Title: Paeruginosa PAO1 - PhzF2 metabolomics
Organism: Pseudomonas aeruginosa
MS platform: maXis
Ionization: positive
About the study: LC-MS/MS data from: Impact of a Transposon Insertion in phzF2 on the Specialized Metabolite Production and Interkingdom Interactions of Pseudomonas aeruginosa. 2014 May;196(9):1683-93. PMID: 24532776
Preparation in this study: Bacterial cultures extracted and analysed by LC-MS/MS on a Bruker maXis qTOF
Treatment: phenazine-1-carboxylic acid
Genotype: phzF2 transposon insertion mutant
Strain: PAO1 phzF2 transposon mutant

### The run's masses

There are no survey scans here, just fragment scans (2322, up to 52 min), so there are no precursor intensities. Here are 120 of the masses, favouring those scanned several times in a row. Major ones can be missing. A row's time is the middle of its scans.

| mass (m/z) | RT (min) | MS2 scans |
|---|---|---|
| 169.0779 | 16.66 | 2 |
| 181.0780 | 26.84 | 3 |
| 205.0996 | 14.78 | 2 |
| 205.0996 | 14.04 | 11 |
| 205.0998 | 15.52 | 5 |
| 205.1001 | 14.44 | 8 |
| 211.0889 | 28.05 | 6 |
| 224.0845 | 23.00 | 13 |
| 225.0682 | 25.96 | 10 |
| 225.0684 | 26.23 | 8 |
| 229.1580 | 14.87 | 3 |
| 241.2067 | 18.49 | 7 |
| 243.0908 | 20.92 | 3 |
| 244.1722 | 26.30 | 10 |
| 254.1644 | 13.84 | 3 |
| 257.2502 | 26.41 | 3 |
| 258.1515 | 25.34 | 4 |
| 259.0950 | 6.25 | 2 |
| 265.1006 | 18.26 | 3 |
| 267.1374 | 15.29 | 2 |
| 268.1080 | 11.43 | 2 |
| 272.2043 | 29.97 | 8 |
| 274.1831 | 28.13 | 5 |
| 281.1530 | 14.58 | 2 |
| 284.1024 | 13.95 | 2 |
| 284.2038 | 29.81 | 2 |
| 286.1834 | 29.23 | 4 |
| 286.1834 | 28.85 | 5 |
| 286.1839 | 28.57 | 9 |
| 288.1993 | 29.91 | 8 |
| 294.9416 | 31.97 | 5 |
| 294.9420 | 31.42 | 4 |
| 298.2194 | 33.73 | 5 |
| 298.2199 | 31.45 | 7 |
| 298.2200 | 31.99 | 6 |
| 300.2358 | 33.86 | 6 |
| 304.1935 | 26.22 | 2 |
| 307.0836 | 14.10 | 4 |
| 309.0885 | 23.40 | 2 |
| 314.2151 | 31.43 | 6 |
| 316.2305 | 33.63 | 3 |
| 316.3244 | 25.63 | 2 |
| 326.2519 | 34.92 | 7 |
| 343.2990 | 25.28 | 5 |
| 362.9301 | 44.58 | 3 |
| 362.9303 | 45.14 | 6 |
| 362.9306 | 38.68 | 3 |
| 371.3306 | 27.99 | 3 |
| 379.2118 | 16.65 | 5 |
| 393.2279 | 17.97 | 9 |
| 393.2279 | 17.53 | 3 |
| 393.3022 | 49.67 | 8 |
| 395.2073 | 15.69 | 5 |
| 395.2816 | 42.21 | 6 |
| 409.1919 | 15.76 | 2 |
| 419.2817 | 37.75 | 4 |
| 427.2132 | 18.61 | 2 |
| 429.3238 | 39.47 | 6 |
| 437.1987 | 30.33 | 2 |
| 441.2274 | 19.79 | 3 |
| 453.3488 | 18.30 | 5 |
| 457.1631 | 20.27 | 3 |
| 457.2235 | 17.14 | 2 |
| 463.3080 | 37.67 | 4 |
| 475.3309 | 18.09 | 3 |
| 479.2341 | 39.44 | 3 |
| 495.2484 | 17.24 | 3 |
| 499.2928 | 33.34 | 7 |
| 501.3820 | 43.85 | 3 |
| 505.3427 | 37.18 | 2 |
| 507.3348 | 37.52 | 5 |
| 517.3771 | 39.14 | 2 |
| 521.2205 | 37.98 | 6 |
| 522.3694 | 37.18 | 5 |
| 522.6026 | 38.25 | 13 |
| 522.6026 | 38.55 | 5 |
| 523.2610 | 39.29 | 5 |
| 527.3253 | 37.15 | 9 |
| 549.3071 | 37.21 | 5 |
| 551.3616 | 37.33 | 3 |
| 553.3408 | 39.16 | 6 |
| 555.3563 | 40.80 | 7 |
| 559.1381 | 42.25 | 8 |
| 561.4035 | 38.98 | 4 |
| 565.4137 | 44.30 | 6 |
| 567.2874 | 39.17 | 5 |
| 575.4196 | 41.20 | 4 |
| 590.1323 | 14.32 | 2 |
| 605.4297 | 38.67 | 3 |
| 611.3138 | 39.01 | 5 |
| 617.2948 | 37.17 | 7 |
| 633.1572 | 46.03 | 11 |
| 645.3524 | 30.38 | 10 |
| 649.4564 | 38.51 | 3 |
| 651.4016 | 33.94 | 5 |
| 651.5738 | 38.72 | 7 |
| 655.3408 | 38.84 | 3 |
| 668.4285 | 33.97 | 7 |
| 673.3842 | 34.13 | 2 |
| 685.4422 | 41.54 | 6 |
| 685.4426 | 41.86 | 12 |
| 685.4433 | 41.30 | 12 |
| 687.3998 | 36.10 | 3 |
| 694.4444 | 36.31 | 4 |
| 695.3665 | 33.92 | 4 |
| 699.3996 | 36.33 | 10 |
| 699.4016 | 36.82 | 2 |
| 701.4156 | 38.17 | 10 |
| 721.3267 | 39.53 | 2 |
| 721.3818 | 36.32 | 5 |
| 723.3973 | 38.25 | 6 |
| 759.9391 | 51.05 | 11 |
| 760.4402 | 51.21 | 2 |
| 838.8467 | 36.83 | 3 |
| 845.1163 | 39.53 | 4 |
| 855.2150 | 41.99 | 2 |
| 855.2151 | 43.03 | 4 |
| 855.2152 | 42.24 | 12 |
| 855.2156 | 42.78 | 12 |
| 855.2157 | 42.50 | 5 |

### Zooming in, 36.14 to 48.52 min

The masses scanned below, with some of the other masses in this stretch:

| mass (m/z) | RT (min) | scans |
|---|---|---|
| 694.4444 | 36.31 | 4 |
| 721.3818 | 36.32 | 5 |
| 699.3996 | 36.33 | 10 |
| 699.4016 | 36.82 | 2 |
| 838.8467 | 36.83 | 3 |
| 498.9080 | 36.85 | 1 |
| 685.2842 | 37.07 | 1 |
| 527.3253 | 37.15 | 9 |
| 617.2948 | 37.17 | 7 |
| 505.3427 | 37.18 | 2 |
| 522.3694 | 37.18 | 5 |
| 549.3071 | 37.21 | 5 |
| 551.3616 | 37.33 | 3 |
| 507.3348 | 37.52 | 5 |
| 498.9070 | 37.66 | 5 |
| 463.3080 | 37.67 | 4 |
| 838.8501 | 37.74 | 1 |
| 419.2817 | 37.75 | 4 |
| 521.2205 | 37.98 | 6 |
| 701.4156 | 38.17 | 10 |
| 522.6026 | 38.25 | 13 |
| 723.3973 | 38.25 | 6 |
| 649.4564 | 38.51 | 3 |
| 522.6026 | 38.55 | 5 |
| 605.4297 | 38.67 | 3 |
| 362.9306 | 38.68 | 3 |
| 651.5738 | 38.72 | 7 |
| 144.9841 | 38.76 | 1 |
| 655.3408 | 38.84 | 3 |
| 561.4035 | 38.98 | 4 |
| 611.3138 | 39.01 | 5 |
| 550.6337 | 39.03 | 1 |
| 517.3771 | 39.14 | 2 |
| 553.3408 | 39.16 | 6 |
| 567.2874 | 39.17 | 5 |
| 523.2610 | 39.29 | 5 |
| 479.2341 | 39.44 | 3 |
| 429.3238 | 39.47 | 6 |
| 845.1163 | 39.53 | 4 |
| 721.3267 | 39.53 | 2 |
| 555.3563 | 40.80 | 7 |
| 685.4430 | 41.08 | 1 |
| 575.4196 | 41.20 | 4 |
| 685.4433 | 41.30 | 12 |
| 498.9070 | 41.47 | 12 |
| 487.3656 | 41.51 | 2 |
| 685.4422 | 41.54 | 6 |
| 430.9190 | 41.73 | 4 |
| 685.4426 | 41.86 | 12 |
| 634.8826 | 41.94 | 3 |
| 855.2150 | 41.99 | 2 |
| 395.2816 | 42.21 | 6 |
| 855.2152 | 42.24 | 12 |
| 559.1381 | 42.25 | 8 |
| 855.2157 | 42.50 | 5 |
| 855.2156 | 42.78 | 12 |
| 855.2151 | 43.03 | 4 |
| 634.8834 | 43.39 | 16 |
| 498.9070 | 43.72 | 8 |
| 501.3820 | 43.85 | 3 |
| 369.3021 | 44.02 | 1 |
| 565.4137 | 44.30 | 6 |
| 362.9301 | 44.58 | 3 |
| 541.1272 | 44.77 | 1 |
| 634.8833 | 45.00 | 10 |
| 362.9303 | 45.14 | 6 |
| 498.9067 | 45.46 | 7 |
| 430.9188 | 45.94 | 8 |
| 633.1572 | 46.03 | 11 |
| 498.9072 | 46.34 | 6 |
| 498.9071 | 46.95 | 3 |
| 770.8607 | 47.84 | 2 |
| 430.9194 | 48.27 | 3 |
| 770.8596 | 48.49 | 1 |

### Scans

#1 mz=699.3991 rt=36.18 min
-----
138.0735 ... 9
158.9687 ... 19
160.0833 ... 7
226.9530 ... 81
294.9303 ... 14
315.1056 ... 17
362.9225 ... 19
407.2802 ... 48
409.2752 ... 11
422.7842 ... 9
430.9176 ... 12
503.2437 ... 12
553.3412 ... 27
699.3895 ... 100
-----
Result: Likely formula C34H60O13 ([M+Na]+, ion C34H60NaO13+).

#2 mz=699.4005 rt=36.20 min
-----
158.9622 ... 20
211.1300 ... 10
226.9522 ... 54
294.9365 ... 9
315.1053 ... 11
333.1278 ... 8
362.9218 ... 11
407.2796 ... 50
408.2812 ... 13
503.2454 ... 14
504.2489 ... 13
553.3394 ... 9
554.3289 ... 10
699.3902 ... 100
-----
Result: Likely formula C34H60O13 ([M+Na]+, ion C34H60NaO13+).

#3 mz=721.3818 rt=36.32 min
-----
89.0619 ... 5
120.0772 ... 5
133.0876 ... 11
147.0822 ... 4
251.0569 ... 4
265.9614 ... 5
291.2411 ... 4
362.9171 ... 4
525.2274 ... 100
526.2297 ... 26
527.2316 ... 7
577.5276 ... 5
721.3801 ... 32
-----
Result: Comes out with scan 1, and the two masses fit one molecule, C34H60O13, as [M+Na]+ there and [M+2Na-H]+ here. Going by this scan only: Tentative formulas, best first: C33H57N2O15+, score 0.11.

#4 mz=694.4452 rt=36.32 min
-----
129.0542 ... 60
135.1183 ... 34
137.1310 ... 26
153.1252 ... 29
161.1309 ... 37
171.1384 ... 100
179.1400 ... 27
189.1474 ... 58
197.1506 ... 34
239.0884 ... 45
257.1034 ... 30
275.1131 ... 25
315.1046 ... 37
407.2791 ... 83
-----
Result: Comes out with scan 1, and the two masses fit one molecule, C34H60O13, as [M+Na]+ there and [M+NH4]+ here. So this ion is probably C34H64NO13+.

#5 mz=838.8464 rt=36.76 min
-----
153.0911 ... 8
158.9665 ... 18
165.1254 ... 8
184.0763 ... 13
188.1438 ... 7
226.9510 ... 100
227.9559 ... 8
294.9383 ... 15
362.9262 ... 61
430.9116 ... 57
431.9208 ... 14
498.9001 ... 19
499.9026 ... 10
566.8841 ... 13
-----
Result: Likely salt cluster ion: C12H8O20F6Na11+.

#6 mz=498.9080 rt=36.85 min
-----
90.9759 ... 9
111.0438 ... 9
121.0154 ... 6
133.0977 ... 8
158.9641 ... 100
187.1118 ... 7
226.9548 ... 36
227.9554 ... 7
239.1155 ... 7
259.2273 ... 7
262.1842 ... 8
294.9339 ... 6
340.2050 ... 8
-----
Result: Likely inorganic or metal-containing ion.

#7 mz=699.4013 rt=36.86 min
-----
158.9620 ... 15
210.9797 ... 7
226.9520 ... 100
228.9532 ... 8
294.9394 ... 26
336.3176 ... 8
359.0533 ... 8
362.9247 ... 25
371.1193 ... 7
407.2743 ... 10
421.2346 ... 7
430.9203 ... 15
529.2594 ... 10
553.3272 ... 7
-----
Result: Likely formula C34H60O13 ([M+Na]+, ion C34H60NaO13+). Some main peaks are unassigned, so the spectrum may be mixed.

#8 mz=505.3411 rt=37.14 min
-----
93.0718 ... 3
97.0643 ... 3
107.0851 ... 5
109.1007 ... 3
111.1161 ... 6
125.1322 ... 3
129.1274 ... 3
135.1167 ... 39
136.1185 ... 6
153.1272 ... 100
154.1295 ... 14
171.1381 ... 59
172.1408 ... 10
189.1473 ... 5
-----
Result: Rha-C10-C10, C26H48O9, [M+H]+, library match (level 2). SMILES OC1C(O)C(C)OC(OC(CCCCCCC)CC(=O)OC(CCCCCCC)CC(=O)O)C1O A positional isomer or stereoisomer could give the same spectrum.
Peak formulas, by exact mass:
- 97.0643: C6H9O+
- 107.0851: C8H11+
- 109.1007: C8H13+
- 111.1161: C8H15+
- 125.1322: C9H17+
- 129.1274: C8H17O+
- 135.1167: C10H15+
- 153.1272: C10H17O+
- 171.1381: C10H19O2+
- 189.1473: C10H21O3+

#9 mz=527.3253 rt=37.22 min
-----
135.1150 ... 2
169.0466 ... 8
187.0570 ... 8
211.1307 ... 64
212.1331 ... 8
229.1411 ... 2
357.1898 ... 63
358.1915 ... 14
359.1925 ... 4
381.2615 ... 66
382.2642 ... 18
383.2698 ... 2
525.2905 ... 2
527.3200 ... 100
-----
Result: Elutes with scan 8, and the two masses fit one molecule, C26H48O9, as [M+H]+ there and [M+Na]+ here. Likely Rha-C10-C10, CCCCCCCC(CC(=O)O)OC(=O)CC(CCCCCCC)OC1OC(C)C(O)C(O)C1O or a close isomer (C26H48O9, [M+Na]+). Likely class: Fatty Acyls.
Peak formulas, by exact mass:
- 169.0466: C6H10NaO4+
- 187.0570: C6H12NaO5+
- 211.1307: C10H20NaO3+
- 381.2615: C20H38NaO5+
- 527.3200: C26H48NaO9+ precursor

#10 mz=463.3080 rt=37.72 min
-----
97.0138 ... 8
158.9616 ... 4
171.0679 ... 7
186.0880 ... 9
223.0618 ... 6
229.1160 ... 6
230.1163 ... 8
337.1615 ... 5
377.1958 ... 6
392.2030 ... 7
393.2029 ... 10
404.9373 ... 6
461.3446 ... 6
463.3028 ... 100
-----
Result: Best ion formula, uncertain: C27H43O6+. This scan alone may not settle the call.

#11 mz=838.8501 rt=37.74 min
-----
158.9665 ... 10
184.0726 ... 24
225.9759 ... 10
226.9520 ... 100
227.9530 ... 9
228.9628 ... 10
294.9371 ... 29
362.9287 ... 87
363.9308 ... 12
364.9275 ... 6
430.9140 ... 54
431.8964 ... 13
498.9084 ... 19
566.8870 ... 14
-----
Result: Likely salt cluster ion: C12H8O20F6Na11+.

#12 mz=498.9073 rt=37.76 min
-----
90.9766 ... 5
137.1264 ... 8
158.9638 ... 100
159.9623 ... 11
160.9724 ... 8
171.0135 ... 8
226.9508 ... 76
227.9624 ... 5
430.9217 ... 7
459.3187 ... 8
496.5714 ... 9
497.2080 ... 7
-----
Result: Likely inorganic or metal-containing ion.

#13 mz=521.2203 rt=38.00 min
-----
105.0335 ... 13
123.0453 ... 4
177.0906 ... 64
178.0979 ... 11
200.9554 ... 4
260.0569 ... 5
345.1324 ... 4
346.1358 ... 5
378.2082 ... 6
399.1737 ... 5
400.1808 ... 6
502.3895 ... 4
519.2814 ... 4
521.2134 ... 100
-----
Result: Best ion formula, uncertain: C28H34NaO8+. This scan alone may not settle the call.
Peak formulas, by exact mass:
- 105.0335: C7H5O+
- 123.0453: C7H7O2+
- 177.0906: C11H13O2+
- 521.2134: C28H34NaO8+ precursor

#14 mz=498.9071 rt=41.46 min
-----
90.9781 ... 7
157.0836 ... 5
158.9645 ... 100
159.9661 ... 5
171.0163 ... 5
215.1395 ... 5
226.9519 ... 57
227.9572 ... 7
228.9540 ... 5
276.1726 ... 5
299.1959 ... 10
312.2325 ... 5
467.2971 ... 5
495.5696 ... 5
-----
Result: Likely inorganic or metal-containing ion.

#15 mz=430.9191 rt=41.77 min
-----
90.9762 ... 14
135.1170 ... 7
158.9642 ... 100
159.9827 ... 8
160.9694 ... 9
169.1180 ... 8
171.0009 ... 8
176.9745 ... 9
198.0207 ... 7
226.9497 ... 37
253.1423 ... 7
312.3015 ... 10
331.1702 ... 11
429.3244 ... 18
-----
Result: Likely inorganic or metal-containing ion.

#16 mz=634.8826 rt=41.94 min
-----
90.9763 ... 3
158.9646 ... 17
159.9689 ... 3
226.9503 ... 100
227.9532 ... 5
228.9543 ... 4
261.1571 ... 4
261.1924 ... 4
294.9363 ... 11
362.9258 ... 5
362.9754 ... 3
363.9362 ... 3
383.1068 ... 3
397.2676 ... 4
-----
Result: Likely inorganic or metal-containing ion.

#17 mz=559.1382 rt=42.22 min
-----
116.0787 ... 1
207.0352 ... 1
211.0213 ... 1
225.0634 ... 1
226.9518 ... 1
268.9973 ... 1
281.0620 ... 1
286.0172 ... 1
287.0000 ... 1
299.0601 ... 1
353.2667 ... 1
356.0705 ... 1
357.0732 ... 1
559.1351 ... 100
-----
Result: Likely siloxane background ion. This scan alone may not settle the call.

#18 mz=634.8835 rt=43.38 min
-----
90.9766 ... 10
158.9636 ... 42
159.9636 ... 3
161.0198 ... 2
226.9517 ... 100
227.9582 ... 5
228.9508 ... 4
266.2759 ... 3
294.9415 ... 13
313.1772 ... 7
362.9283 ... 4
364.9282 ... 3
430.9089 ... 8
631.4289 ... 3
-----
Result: Likely inorganic or metal-containing ion.

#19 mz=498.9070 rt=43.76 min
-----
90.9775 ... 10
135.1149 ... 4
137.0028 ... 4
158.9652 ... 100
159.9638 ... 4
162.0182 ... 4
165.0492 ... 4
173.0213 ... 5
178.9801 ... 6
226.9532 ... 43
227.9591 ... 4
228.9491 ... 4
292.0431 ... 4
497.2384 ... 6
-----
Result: Likely inorganic or metal-containing ion.

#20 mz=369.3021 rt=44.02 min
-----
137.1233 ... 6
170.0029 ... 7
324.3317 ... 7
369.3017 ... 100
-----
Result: Best ion formula, uncertain: C22H41O4+.

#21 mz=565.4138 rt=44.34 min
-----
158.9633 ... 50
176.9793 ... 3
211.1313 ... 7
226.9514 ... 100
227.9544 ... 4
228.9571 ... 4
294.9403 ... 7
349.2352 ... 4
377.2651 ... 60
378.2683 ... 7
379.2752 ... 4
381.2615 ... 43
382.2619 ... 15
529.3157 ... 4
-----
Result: Best ion formula, uncertain: C31H58NaO7+.

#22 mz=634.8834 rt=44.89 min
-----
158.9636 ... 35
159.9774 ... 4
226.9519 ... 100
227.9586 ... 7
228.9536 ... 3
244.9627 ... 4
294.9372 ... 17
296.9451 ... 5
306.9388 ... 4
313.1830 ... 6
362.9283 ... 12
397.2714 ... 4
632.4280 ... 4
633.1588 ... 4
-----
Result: Likely inorganic or metal-containing ion.

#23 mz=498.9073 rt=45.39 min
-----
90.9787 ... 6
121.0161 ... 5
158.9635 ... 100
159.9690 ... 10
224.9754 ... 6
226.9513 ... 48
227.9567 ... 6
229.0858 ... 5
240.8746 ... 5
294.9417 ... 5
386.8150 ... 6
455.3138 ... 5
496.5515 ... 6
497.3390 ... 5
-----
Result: Likely inorganic or metal-containing ion.

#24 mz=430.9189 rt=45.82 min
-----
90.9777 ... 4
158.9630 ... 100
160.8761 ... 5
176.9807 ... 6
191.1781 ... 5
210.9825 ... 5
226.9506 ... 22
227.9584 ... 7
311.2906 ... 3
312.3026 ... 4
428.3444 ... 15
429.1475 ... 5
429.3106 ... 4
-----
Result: Likely inorganic or metal-containing ion.

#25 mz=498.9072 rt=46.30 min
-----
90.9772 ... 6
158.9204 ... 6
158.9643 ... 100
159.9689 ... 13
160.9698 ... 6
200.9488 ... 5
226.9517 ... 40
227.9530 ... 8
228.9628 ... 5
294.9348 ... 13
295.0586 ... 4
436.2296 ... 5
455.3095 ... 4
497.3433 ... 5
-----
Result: Likely inorganic or metal-containing ion.

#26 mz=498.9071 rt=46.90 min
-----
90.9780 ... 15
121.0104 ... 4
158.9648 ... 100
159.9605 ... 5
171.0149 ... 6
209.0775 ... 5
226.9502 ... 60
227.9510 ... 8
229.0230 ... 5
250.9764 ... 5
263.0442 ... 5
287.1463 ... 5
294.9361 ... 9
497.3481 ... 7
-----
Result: Likely inorganic or metal-containing ion.

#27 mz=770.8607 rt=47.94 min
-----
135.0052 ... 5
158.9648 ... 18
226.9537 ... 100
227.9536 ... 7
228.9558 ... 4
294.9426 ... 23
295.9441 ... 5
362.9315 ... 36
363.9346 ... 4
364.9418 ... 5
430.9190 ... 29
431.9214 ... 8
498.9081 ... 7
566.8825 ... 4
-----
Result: Likely salt cluster ion: C11H7O18F6Na10+.

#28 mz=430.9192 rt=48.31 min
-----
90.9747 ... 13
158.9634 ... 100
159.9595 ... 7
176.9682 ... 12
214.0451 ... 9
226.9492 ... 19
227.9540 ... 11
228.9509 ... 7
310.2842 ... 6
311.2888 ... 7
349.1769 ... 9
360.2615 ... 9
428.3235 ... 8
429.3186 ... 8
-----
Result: Likely inorganic or metal-containing ion.

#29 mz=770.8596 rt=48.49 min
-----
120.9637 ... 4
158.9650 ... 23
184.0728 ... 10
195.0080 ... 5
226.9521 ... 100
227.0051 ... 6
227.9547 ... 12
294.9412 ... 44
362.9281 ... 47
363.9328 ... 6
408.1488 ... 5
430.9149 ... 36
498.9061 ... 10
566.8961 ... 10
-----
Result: Likely salt cluster ion: C11H7O18F6Na10+.

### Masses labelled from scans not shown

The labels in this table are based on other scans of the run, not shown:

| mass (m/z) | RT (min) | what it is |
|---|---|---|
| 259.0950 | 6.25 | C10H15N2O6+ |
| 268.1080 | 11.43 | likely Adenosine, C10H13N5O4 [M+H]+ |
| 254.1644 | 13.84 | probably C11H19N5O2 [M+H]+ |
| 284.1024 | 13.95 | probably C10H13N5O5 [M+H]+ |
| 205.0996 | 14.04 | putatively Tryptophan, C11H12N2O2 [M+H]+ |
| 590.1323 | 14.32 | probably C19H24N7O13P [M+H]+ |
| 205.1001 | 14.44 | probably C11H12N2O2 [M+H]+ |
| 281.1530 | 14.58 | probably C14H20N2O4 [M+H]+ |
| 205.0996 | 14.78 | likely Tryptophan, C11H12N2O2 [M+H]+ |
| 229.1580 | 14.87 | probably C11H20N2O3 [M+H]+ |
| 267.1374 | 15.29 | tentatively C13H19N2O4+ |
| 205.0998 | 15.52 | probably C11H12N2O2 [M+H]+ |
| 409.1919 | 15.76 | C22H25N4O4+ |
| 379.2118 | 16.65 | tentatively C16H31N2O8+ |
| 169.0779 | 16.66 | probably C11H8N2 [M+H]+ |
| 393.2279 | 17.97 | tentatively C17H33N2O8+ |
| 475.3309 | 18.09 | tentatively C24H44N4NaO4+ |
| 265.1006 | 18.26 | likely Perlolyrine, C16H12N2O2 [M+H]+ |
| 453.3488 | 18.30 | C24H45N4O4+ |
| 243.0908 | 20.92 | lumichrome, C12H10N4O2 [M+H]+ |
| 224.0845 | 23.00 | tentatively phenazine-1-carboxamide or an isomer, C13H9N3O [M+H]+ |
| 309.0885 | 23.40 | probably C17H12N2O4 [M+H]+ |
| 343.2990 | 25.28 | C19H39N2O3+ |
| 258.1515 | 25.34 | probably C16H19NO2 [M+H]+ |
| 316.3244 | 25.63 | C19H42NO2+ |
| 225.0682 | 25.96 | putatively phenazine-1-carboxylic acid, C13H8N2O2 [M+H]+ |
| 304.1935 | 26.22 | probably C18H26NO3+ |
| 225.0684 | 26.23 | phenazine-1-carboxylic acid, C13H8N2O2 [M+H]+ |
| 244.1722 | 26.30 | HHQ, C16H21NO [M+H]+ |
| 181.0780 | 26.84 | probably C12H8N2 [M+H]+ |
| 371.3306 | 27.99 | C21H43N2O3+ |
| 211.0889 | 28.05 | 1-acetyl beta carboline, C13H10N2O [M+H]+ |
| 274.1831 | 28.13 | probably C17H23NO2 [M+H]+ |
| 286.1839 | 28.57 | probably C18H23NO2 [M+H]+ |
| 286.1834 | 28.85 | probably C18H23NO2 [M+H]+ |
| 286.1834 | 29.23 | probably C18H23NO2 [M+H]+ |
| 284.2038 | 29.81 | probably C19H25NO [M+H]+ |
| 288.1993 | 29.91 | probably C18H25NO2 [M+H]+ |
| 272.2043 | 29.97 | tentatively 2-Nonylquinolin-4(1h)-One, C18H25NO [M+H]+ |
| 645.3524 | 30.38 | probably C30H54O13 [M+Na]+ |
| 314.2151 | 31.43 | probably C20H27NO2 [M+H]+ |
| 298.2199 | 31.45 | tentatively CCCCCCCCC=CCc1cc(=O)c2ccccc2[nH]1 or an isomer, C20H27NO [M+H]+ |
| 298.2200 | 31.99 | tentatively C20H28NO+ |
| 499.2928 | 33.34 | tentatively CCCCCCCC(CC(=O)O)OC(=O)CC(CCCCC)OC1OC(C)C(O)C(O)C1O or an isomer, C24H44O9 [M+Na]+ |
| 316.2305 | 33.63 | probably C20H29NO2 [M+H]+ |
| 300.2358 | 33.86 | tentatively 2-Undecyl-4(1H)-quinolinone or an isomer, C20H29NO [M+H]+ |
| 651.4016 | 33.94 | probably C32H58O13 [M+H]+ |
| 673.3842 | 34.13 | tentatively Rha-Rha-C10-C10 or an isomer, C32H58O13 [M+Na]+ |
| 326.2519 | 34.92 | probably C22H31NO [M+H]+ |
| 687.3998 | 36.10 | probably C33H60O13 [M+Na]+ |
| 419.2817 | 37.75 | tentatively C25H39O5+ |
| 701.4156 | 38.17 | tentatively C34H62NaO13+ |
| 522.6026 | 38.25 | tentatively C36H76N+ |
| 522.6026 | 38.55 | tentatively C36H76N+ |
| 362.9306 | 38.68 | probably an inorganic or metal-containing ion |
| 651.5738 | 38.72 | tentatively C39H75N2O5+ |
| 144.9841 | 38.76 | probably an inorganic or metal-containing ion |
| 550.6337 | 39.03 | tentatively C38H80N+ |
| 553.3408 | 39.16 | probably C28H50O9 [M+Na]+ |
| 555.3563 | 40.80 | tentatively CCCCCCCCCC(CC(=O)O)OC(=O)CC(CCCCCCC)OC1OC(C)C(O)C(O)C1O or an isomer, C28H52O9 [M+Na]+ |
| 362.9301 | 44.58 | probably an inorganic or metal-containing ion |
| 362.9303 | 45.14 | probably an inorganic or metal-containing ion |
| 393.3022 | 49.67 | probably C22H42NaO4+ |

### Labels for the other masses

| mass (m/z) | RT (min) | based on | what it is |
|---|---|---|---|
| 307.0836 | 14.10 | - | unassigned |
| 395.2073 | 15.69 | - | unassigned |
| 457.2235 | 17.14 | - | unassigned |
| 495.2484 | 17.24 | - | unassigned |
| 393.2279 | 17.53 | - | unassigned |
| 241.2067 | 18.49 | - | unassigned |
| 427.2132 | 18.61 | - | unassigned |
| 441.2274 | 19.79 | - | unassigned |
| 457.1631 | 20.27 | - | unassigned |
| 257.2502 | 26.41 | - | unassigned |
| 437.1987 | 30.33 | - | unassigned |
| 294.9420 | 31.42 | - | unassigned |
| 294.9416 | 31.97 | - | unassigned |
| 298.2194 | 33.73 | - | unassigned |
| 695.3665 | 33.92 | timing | probably [M+2Na-H]+ of the molecule that gives 651.4016 (C32H58O13) |
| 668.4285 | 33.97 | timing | probably [M+NH4]+ of the molecule that gives 651.4016 (C32H58O13) |
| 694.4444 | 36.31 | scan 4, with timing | probably [M+NH4]+ of the molecule that gives 699.3996 (C34H60O13) |
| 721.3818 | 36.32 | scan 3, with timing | probably [M+2Na-H]+ of the molecule that gives 699.3996 (C34H60O13) |
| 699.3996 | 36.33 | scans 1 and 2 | probably C34H60O13 [M+Na]+ |
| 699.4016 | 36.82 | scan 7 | probably C34H60O13 [M+Na]+ (the spectrum may be mixed) |
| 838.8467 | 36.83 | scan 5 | probably a salt cluster ion |
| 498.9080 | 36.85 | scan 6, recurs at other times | probably an inorganic or metal-containing ion (perhaps background, or a peak's tail) |
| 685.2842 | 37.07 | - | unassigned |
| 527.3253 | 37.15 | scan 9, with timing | probably [M+Na]+ of the molecule that gives 505.3427 (putatively Rha-C10-C10 or an isomer) |
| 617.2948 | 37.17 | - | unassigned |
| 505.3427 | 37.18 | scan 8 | putatively Rha-C10-C10 or an isomer, C26H48O9 [M+H]+ |
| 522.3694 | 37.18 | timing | probably [M+NH4]+ of the molecule that gives 505.3427 (putatively Rha-C10-C10 or an isomer) |
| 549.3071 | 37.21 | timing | probably [M+2Na-H]+ of the molecule that gives 505.3427 (putatively Rha-C10-C10 or an isomer) |
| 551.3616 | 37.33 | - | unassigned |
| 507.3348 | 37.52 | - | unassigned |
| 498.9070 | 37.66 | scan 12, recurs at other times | probably an inorganic or metal-containing ion (perhaps background, or a peak's tail) |
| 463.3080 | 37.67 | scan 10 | tentatively C27H43O6+ |
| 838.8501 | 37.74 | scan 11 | probably a salt cluster ion |
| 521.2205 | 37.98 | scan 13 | tentatively C28H34NaO8+ |
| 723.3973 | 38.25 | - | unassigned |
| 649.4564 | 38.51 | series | probably an ethoxylated polymer, in a series 44.026 Da apart in neutral mass |
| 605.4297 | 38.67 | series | probably an ethoxylated polymer, in a series 44.026 Da apart in neutral mass |
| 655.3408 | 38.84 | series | probably an ethoxylated polymer, in a series 44.026 Da apart in neutral mass |
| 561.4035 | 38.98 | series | probably an ethoxylated polymer, in a series 44.026 Da apart in neutral mass |
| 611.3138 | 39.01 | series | probably an ethoxylated polymer, in a series 44.026 Da apart in neutral mass |
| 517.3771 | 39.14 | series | probably an ethoxylated polymer, in a series 44.026 Da apart in neutral mass |
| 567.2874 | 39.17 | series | probably an ethoxylated polymer, in a series 44.026 Da apart in neutral mass |
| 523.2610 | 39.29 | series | probably an ethoxylated polymer, in a series 44.026 Da apart in neutral mass |
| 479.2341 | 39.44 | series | probably an ethoxylated polymer, in a series 44.026 Da apart in neutral mass |
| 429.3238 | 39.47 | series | probably an ethoxylated polymer, in a series 44.026 Da apart in neutral mass |
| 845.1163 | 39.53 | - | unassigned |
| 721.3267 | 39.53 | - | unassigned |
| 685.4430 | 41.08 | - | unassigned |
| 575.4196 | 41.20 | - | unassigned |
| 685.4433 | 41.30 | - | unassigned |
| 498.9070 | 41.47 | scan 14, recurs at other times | probably an inorganic or metal-containing ion (perhaps background, or a peak's tail) |
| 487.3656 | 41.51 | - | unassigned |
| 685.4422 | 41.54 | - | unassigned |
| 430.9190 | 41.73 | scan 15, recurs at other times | probably an inorganic or metal-containing ion (perhaps background, or a peak's tail) |
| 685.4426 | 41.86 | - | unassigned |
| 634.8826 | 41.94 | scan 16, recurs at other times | probably an inorganic or metal-containing ion (perhaps background, or a peak's tail) |
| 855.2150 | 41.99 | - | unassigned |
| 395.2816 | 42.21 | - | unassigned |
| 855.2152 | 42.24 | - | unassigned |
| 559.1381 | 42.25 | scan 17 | probably a siloxane background ion |
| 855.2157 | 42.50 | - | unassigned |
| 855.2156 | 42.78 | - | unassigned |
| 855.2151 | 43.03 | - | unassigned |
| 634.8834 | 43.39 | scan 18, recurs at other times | probably an inorganic or metal-containing ion (perhaps background, or a peak's tail) |
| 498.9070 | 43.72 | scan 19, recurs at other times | probably an inorganic or metal-containing ion (perhaps background, or a peak's tail) |
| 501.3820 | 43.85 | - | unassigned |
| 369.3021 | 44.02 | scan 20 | tentatively C22H41O4+ |
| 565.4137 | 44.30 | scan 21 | tentatively C31H58NaO7+ |
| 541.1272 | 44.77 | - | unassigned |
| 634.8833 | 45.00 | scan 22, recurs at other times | probably an inorganic or metal-containing ion (perhaps background, or a peak's tail) |
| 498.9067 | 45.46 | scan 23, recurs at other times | probably an inorganic or metal-containing ion (perhaps background, or a peak's tail) |
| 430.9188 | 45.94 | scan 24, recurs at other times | probably an inorganic or metal-containing ion (perhaps background, or a peak's tail) |
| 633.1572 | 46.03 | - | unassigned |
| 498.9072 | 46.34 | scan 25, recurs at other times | probably an inorganic or metal-containing ion (perhaps background, or a peak's tail) |
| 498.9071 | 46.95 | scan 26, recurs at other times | probably an inorganic or metal-containing ion (perhaps background, or a peak's tail) |
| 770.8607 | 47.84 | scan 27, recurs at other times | probably a salt cluster ion (perhaps background, or a peak's tail) |
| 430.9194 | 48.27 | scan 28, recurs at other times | probably an inorganic or metal-containing ion (perhaps background, or a peak's tail) |
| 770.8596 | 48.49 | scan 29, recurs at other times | probably a salt cluster ion (perhaps background, or a peak's tail) |
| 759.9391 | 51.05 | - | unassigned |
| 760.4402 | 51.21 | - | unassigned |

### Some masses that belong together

- At 33.94 min, 3 masses probably come from one molecule, C32H58O13: 651.4016 [M+H]+, 668.4285 [M+NH4]+ and 695.3665 [M+2Na-H]+.
- At 36.33 min, 3 masses probably come from one molecule, C34H60O13: 699.3996 [M+Na]+, 694.4444 [M+NH4]+ and 721.3818 [M+2Na-H]+.
- At 37.18 min, 4 masses probably come from one molecule, putatively Rha-C10-C10 or an isomer (C26H48O9): 505.3427 [M+H]+, 527.3253 [M+Na]+, 522.3694 [M+NH4]+ and 549.3071 [M+2Na-H]+.